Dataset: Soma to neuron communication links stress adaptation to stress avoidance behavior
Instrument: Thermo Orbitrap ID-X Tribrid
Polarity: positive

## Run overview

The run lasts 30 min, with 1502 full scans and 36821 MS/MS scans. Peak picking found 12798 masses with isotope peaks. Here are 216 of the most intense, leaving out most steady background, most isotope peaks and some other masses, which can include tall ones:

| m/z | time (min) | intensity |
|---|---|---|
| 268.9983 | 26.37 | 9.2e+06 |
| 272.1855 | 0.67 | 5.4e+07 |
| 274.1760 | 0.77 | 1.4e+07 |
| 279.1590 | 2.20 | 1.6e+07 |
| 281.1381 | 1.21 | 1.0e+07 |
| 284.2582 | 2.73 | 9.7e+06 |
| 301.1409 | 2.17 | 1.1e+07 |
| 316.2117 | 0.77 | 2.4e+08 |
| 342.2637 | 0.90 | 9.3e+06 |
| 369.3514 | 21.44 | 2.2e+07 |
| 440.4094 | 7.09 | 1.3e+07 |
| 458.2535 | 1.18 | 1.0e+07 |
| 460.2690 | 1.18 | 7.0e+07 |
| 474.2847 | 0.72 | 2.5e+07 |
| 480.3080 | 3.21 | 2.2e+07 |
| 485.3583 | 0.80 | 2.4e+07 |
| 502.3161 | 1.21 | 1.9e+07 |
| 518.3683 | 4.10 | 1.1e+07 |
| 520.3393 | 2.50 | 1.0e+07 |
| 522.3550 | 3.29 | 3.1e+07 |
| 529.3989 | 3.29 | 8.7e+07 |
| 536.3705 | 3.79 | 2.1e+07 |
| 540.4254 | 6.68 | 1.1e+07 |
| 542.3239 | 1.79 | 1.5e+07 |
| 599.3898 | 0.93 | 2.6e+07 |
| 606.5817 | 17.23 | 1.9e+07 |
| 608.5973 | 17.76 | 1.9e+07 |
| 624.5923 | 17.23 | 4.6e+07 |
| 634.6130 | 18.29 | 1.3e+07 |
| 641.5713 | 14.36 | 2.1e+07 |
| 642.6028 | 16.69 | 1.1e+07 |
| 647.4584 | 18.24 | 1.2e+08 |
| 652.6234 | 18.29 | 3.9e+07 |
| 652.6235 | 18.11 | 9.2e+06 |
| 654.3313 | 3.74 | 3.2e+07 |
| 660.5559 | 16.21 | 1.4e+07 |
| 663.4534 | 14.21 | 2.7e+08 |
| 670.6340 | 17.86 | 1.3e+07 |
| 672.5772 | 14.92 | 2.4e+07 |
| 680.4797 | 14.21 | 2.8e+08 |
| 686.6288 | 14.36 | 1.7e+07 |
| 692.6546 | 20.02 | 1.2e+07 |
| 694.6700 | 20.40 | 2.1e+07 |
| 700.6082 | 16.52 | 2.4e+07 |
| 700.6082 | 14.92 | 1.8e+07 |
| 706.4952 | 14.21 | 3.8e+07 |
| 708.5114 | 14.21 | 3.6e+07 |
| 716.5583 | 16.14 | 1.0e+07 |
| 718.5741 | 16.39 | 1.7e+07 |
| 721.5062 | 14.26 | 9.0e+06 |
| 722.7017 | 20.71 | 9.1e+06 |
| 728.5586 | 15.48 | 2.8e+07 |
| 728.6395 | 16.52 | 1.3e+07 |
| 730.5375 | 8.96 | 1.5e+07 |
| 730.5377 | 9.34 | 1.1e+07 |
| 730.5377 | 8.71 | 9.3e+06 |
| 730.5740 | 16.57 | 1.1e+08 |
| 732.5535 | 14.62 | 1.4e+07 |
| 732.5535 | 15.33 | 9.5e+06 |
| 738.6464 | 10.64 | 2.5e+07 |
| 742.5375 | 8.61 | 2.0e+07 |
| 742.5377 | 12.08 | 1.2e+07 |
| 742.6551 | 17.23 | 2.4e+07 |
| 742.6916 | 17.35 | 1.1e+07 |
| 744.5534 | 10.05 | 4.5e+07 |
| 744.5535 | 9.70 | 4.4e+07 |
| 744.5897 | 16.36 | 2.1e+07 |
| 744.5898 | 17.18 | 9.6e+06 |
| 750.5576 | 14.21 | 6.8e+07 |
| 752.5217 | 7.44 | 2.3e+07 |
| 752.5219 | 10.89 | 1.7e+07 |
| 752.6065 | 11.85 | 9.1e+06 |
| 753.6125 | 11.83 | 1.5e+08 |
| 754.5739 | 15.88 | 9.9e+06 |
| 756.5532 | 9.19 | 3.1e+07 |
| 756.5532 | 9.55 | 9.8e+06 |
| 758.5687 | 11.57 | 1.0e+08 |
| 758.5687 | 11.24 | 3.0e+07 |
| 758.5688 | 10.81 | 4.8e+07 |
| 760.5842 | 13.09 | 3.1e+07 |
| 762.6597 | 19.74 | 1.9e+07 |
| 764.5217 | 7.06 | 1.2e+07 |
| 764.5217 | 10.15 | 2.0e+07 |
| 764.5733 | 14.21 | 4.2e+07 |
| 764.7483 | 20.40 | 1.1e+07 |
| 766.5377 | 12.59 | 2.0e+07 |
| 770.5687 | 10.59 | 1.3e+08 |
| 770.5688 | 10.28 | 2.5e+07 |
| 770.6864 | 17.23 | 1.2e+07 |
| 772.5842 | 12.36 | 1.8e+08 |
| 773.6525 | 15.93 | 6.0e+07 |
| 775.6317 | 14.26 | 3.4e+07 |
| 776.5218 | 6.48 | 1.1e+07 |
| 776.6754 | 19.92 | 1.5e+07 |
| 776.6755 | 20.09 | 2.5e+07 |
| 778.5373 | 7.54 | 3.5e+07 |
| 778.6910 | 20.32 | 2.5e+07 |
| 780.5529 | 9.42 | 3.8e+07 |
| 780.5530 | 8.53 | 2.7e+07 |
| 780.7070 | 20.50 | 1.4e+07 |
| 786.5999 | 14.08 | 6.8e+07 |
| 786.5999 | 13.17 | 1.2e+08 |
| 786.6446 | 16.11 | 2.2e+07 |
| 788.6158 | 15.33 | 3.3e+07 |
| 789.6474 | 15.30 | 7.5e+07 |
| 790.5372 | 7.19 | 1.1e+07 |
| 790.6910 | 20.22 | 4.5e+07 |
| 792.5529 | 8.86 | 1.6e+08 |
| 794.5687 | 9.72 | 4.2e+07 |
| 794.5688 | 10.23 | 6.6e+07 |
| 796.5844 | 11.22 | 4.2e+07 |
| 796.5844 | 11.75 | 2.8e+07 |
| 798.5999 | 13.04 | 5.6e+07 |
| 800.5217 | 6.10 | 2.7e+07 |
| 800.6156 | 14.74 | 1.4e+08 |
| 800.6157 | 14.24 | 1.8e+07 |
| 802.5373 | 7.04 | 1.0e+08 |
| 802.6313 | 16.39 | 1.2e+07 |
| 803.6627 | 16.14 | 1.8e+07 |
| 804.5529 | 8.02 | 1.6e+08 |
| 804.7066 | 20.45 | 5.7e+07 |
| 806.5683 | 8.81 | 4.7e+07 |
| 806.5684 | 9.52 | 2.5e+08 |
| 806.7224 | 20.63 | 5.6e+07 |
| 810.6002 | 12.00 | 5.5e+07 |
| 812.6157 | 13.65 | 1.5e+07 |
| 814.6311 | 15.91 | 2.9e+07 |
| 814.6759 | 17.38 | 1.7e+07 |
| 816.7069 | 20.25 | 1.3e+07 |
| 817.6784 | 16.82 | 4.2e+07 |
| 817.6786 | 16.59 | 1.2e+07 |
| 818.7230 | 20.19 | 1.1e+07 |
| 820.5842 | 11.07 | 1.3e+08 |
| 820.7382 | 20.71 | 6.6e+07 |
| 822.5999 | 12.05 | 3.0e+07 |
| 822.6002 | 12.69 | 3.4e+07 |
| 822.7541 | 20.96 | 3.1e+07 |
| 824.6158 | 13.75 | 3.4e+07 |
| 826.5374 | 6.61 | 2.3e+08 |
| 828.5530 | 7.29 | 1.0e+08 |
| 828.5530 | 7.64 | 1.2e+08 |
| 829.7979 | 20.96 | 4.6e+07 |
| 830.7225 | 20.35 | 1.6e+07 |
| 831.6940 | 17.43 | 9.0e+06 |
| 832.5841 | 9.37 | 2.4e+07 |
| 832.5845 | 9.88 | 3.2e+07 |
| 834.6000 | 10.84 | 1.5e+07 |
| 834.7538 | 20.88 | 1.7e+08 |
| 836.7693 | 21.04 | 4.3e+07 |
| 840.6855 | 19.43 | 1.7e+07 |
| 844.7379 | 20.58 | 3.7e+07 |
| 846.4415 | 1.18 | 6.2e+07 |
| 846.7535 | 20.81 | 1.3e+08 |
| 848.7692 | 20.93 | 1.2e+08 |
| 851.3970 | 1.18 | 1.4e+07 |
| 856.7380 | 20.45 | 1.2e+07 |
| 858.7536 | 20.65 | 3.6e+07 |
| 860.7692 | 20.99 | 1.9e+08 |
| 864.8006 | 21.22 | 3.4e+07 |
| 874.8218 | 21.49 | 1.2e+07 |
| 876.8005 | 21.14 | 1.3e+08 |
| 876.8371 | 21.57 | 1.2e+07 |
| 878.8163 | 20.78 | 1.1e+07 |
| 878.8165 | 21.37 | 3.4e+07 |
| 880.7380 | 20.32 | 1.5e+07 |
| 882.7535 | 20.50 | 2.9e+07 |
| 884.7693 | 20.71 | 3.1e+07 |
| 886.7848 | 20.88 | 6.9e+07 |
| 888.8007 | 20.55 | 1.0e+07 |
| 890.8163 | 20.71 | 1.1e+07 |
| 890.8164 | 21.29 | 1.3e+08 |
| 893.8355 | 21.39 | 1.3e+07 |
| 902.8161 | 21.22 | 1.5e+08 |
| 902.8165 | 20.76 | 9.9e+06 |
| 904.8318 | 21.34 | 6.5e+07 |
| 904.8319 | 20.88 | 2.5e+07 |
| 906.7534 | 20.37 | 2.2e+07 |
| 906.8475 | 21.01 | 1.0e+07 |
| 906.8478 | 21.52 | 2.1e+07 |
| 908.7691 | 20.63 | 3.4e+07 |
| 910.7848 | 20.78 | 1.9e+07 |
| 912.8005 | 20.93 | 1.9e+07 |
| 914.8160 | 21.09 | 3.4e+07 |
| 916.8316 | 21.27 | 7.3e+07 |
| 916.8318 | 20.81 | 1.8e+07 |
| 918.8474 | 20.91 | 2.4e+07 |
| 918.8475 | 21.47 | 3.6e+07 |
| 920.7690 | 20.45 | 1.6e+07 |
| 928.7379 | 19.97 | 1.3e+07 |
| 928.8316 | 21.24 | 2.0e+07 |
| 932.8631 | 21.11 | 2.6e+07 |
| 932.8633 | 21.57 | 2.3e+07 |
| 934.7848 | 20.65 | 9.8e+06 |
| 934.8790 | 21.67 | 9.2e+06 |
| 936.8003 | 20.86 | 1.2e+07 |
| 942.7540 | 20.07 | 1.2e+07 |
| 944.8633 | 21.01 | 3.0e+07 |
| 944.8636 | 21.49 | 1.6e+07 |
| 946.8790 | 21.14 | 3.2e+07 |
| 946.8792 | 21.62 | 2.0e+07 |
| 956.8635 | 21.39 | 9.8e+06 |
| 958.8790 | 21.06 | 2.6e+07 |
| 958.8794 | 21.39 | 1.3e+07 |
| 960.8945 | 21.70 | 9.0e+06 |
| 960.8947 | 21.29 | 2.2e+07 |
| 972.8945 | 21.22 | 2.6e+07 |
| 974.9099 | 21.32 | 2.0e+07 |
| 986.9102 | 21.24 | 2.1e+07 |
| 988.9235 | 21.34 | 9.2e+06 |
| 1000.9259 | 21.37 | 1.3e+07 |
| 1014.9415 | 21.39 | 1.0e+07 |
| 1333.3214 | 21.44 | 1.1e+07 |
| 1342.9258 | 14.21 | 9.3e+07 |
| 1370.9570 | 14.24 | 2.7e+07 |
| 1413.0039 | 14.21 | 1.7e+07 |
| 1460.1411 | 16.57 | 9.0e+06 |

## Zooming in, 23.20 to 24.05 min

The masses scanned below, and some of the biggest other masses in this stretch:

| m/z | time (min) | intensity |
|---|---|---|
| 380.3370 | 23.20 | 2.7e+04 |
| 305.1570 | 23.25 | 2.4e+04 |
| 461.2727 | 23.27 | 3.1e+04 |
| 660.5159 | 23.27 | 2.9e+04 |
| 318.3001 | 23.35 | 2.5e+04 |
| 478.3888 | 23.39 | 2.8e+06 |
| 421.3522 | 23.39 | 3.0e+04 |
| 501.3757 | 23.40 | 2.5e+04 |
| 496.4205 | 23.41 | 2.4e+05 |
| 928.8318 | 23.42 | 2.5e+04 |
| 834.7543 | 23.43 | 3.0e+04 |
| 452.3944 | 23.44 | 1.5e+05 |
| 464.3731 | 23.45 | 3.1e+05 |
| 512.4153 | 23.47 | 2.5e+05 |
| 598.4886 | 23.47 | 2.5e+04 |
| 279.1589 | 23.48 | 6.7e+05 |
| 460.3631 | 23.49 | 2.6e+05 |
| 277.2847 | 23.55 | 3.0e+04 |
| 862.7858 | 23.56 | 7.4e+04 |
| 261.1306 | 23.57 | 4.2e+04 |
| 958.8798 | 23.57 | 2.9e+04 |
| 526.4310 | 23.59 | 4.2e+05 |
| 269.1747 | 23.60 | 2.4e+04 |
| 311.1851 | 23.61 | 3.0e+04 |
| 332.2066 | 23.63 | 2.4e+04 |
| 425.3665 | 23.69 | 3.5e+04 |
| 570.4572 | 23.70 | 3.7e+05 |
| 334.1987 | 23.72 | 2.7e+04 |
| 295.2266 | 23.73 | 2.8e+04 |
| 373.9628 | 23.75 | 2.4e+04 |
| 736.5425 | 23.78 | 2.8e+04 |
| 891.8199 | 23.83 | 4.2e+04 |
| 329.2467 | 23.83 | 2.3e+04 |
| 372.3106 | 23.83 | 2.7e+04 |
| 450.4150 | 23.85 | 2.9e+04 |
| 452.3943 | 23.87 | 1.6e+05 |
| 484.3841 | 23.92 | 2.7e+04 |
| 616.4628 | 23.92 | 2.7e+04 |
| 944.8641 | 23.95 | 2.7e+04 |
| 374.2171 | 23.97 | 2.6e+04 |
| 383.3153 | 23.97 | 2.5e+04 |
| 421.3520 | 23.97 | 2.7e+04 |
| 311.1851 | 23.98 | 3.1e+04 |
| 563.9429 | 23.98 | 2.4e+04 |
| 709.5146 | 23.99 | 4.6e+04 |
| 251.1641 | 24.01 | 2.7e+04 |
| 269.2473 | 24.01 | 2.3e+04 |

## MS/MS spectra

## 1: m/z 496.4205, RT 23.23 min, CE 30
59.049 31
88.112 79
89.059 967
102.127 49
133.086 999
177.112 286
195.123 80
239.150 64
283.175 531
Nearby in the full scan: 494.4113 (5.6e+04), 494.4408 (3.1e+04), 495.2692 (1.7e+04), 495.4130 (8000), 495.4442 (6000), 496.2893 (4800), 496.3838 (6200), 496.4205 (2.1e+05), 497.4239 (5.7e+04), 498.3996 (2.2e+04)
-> Ion C26H58NO7+, likely [M+NH4]+ of C26H54O7; structure open. Likely class: Organooxygen compounds.
Peak formulas, by exact mass:
195.123 C8H19O5+
283.175 C12H27O7+

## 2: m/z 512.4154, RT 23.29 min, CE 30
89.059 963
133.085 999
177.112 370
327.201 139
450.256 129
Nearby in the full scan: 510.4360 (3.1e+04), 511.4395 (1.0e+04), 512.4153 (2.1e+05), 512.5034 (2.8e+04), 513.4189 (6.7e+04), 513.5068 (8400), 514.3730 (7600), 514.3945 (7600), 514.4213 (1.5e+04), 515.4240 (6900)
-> Ion C26H58NO8+, likely [M+NH4]+ of C26H54O8; structure open. Likely class: Organooxygen compounds.
Peak formulas, by exact mass:
89.059 C4H9O2+
133.085 C6H13O3+
177.112 C8H17O4+
327.201 C14H31O8+

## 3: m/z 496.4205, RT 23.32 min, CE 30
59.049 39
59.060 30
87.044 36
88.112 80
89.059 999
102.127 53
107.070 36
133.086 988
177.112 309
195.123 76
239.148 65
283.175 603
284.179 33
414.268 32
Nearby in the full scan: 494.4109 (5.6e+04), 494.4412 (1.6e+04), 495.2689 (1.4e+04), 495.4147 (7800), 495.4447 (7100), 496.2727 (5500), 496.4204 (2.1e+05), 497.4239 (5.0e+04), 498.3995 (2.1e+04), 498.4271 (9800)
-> Ion C26H58NO7+, likely [M+NH4]+ of C26H54O7; structure open. Likely class: Organooxygen compounds.
Peak formulas, by exact mass:
195.123 C8H19O5+
239.148 C10H23O6+
283.175 C12H27O7+

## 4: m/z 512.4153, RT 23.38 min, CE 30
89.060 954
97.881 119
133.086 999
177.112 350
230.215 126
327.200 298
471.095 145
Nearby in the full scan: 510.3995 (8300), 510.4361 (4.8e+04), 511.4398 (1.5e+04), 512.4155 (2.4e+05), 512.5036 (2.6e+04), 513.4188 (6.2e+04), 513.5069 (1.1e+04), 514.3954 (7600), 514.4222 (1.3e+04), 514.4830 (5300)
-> Ion C26H58NO8+, likely [M+NH4]+ of C26H54O8; structure open. Likely class: Organooxygen compounds.
Peak formulas, by exact mass:
89.060 C4H9O2+
133.086 C6H13O3+
177.112 C8H17O4+
327.200 C14H31O8+

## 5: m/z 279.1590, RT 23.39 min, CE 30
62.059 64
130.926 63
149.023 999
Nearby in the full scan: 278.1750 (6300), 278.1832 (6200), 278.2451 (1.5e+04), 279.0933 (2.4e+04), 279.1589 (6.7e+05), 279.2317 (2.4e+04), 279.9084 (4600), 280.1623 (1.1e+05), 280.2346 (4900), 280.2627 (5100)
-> The ion is C16H23O4+. Likely class: Benzene and substituted derivatives.
Candidates for C16H22O4 [M+H]+, with the chance of each:
Dibutyl phthalate, CCCCOC(=O)c1ccccc1C(=O)OCCCC 26%
Diisobutyl phthalate, CC(C)COC(=O)c1ccccc1C(=O)OCC(C)C 5%
Octyl hydrogen phthalate, CCCCCCCCOC(=O)c1ccccc1C(=O)O 5%
other 64%
Peak formulas, by exact mass:
149.023 C8H5O3+

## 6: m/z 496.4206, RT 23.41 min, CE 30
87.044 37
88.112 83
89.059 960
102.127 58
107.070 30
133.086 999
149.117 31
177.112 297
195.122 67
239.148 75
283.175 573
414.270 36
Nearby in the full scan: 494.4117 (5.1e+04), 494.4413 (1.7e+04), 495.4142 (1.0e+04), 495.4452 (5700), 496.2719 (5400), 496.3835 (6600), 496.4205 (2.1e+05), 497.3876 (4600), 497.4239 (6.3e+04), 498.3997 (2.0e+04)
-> Ion C26H58NO7+, likely [M+NH4]+ of C26H54O7; structure open. Likely class: Organooxygen compounds.
Peak formulas, by exact mass:
195.122 C8H19O5+
239.148 C10H23O6+
283.175 C12H27O7+

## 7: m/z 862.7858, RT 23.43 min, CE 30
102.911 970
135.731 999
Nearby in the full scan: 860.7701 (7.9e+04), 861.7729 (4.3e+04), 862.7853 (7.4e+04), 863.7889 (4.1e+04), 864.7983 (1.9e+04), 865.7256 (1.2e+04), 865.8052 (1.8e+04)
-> The ion is C54H104NO6+. This scan alone may not settle the call. Much of the strong signal is not assigned to this ion.

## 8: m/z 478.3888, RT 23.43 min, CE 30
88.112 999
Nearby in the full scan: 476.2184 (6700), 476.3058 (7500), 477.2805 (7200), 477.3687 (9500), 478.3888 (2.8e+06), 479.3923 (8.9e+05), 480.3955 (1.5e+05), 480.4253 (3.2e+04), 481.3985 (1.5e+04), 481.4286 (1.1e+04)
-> The ion is C29H52NO4+. Likely class: Steroids and steroid derivatives. This scan alone may not settle the call.
Peak formulas, by exact mass:
88.112 C5H14N+

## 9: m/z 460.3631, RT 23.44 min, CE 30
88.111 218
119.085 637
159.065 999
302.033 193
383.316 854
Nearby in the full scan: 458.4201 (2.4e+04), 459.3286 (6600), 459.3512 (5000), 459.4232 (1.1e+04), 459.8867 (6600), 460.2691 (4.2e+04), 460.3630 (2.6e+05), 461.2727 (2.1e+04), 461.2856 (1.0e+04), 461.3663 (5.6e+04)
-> The ion is C25H50NO6+. Likely class: Glycerolipids.
Peak formulas, by exact mass:
119.085 C9H11+
159.065 C7H11O4+

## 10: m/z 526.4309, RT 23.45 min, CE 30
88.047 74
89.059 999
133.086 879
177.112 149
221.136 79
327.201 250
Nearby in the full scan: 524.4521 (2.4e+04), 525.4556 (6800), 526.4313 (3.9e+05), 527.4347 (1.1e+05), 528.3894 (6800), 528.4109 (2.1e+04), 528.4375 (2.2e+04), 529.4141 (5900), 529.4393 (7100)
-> Ion C27H60NO8+, likely [M+NH4]+ of C27H56O8; structure open. Likely class: Organooxygen compounds.
Candidates for C27H56O8 [M+NH4]+, with the chance of each:
CCCCCCCCCCCCCOCCOCCOCCOCCOCCOCCOCCO 19%
CCCCCCCCCCCC(C)OCCOCCOCCOCCOCCOCCOCCO (in silico) 10%
other 71%
Peak formulas, by exact mass:
327.201 C14H31O8+

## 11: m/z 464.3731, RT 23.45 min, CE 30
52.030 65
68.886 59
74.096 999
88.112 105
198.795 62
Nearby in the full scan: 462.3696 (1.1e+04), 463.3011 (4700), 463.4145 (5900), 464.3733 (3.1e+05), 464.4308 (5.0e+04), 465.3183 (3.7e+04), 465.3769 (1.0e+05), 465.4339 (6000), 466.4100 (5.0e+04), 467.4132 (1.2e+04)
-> The ion is C28H50NO4+.
Peak formulas, by exact mass:
74.096 C4H12N+
88.112 C5H14N+

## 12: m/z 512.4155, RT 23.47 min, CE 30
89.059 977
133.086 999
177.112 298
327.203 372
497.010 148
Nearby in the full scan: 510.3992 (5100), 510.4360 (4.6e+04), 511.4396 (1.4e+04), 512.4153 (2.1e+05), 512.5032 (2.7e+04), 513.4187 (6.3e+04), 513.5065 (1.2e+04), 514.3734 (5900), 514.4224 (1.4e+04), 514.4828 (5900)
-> Ion C26H58NO8+, likely [M+NH4]+ of C26H54O8; structure open. Likely class: Organooxygen compounds.
Peak formulas, by exact mass:
89.059 C4H9O2+
133.086 C6H13O3+
177.112 C8H17O4+

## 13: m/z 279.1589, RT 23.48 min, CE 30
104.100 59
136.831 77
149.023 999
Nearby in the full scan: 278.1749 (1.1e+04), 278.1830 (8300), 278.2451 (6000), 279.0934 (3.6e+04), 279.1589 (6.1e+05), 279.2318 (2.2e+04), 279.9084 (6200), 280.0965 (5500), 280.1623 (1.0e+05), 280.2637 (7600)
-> The ion is C16H23O4+. Likely class: Benzene and substituted derivatives.
Candidates for C16H22O4 [M+H]+, with the chance of each:
Dibutyl phthalate, CCCCOC(=O)c1ccccc1C(=O)OCCCC 26%
Diisobutyl phthalate, CC(C)COC(=O)c1ccccc1C(=O)OCC(C)C 6%
Octyl hydrogen phthalate, CCCCCCCCOC(=O)c1ccccc1C(=O)O 5%
other 63%
Peak formulas, by exact mass:
149.023 C8H5O3+

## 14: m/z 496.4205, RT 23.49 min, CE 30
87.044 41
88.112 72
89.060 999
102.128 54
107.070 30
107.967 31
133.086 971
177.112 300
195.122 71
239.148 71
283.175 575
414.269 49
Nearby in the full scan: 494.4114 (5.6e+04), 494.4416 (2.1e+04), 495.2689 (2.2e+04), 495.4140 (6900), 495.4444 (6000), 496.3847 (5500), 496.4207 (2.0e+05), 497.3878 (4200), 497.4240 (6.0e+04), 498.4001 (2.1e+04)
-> Ion C26H58NO7+, likely [M+NH4]+ of C26H54O7; structure open. Likely class: Organooxygen compounds.
Peak formulas, by exact mass:
87.044 C4H7O2+
195.122 C8H19O5+
239.148 C10H23O6+
283.175 C12H27O7+

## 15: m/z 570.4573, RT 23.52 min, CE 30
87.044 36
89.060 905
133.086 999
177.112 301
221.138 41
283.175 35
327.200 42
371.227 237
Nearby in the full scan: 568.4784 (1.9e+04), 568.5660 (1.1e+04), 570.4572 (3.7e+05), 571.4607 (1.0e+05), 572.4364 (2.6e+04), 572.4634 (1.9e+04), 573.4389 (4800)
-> Ion C29H64NO9+, likely [M+NH4]+ of C29H60O9; structure open. Likely class: Organooxygen compounds.
Candidates for C29H60O9 [M+NH4]+, with the chance of each:
CCCCCCCCCCCC(C)OCCOCCOCCOCCOCCOCCOCCOCCO 26%
CCCCCCCCCCCCCOCCOCCOCCOCCOCCOCCOCCOCCO 14%
CCCCCCCCCCC(CC)OCCOCCOCCOCCOCCOCCOCCOCCO (in silico) 4%
CCCCCCC(CCCCCC)OCCOCCOCCOCCOCCOCCOCCOCCO (in silico) 3%
other 53%
Peak formulas, by exact mass:
89.060 C4H9O2+
133.086 C6H13O3+
177.112 C8H17O4+
221.138 C10H21O5+
327.200 C14H31O8+
371.227 C16H35O9+

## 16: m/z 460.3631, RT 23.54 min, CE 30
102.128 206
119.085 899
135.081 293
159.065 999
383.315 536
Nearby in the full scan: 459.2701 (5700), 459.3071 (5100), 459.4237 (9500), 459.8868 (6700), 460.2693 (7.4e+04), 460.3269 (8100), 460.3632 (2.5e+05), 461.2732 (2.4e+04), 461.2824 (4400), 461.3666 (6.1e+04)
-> The ion is C25H50NO6+. Likely class: Glycerolipids.
Peak formulas, by exact mass:
119.085 C9H11+
135.081 C9H11O+
159.065 C7H11O4+
383.315 C23H43O4+

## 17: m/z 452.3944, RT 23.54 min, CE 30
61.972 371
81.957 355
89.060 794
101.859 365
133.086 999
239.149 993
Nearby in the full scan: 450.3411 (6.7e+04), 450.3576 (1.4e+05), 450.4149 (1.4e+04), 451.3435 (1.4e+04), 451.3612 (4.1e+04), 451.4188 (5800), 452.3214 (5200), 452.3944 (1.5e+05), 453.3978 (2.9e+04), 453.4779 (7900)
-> Ion C24H54NO6+, likely [M+NH4]+ of C24H50O6; structure open. Likely class: Organooxygen compounds.
Peak formulas, by exact mass:
239.149 C10H23O6+

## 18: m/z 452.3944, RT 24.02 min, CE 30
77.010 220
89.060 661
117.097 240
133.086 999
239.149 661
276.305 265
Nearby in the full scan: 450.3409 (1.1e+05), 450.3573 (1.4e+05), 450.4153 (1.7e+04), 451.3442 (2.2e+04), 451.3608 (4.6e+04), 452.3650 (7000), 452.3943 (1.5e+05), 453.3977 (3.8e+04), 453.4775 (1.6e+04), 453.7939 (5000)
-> The ion is C24H54NO6+. Likely class: Organooxygen compounds.
Peak formulas, by exact mass:
239.149 C10H23O6+

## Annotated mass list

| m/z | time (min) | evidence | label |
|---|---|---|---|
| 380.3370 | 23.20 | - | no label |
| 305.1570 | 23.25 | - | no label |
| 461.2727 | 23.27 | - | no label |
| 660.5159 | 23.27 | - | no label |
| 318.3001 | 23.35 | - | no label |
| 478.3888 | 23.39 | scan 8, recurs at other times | probably C29H52NO4+ (perhaps background, or a peak's tail) |
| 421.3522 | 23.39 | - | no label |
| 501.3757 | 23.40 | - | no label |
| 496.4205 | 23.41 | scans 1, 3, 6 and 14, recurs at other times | probably C26H54O7 [M+NH4]+ (perhaps background, or a peak's tail) |
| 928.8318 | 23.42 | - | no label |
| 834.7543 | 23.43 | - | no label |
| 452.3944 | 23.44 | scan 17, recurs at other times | probably C24H50O6 [M+NH4]+ (perhaps background, or a peak's tail) |
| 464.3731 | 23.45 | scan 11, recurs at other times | C28H50NO4+ (perhaps background, or a peak's tail) |
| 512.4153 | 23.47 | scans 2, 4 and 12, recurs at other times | probably C26H54O8 [M+NH4]+ (perhaps background, or a peak's tail) |
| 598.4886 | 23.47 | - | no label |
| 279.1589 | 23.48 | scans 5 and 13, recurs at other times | C16H23O4+ (perhaps background, or a peak's tail) |
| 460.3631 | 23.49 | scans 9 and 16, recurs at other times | C25H50NO6+ (perhaps background, or a peak's tail) |
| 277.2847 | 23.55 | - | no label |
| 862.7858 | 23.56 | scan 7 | probably C54H104NO6+ (the spectrum may be mixed) |
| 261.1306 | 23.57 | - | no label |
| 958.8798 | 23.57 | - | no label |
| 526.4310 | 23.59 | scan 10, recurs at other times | probably C27H56O8 [M+NH4]+ (perhaps background, or a peak's tail) |
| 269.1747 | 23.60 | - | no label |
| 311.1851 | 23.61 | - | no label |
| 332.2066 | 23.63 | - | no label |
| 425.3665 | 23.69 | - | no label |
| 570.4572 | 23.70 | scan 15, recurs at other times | probably C29H60O9 [M+NH4]+ (perhaps background, or a peak's tail) |
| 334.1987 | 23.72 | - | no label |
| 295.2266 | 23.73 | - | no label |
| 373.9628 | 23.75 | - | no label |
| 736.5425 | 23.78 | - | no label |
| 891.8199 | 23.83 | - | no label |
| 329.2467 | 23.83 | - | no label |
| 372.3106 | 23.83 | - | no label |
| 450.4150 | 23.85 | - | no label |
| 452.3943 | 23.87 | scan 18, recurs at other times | C24H54NO6+ (perhaps background, or a peak's tail) |
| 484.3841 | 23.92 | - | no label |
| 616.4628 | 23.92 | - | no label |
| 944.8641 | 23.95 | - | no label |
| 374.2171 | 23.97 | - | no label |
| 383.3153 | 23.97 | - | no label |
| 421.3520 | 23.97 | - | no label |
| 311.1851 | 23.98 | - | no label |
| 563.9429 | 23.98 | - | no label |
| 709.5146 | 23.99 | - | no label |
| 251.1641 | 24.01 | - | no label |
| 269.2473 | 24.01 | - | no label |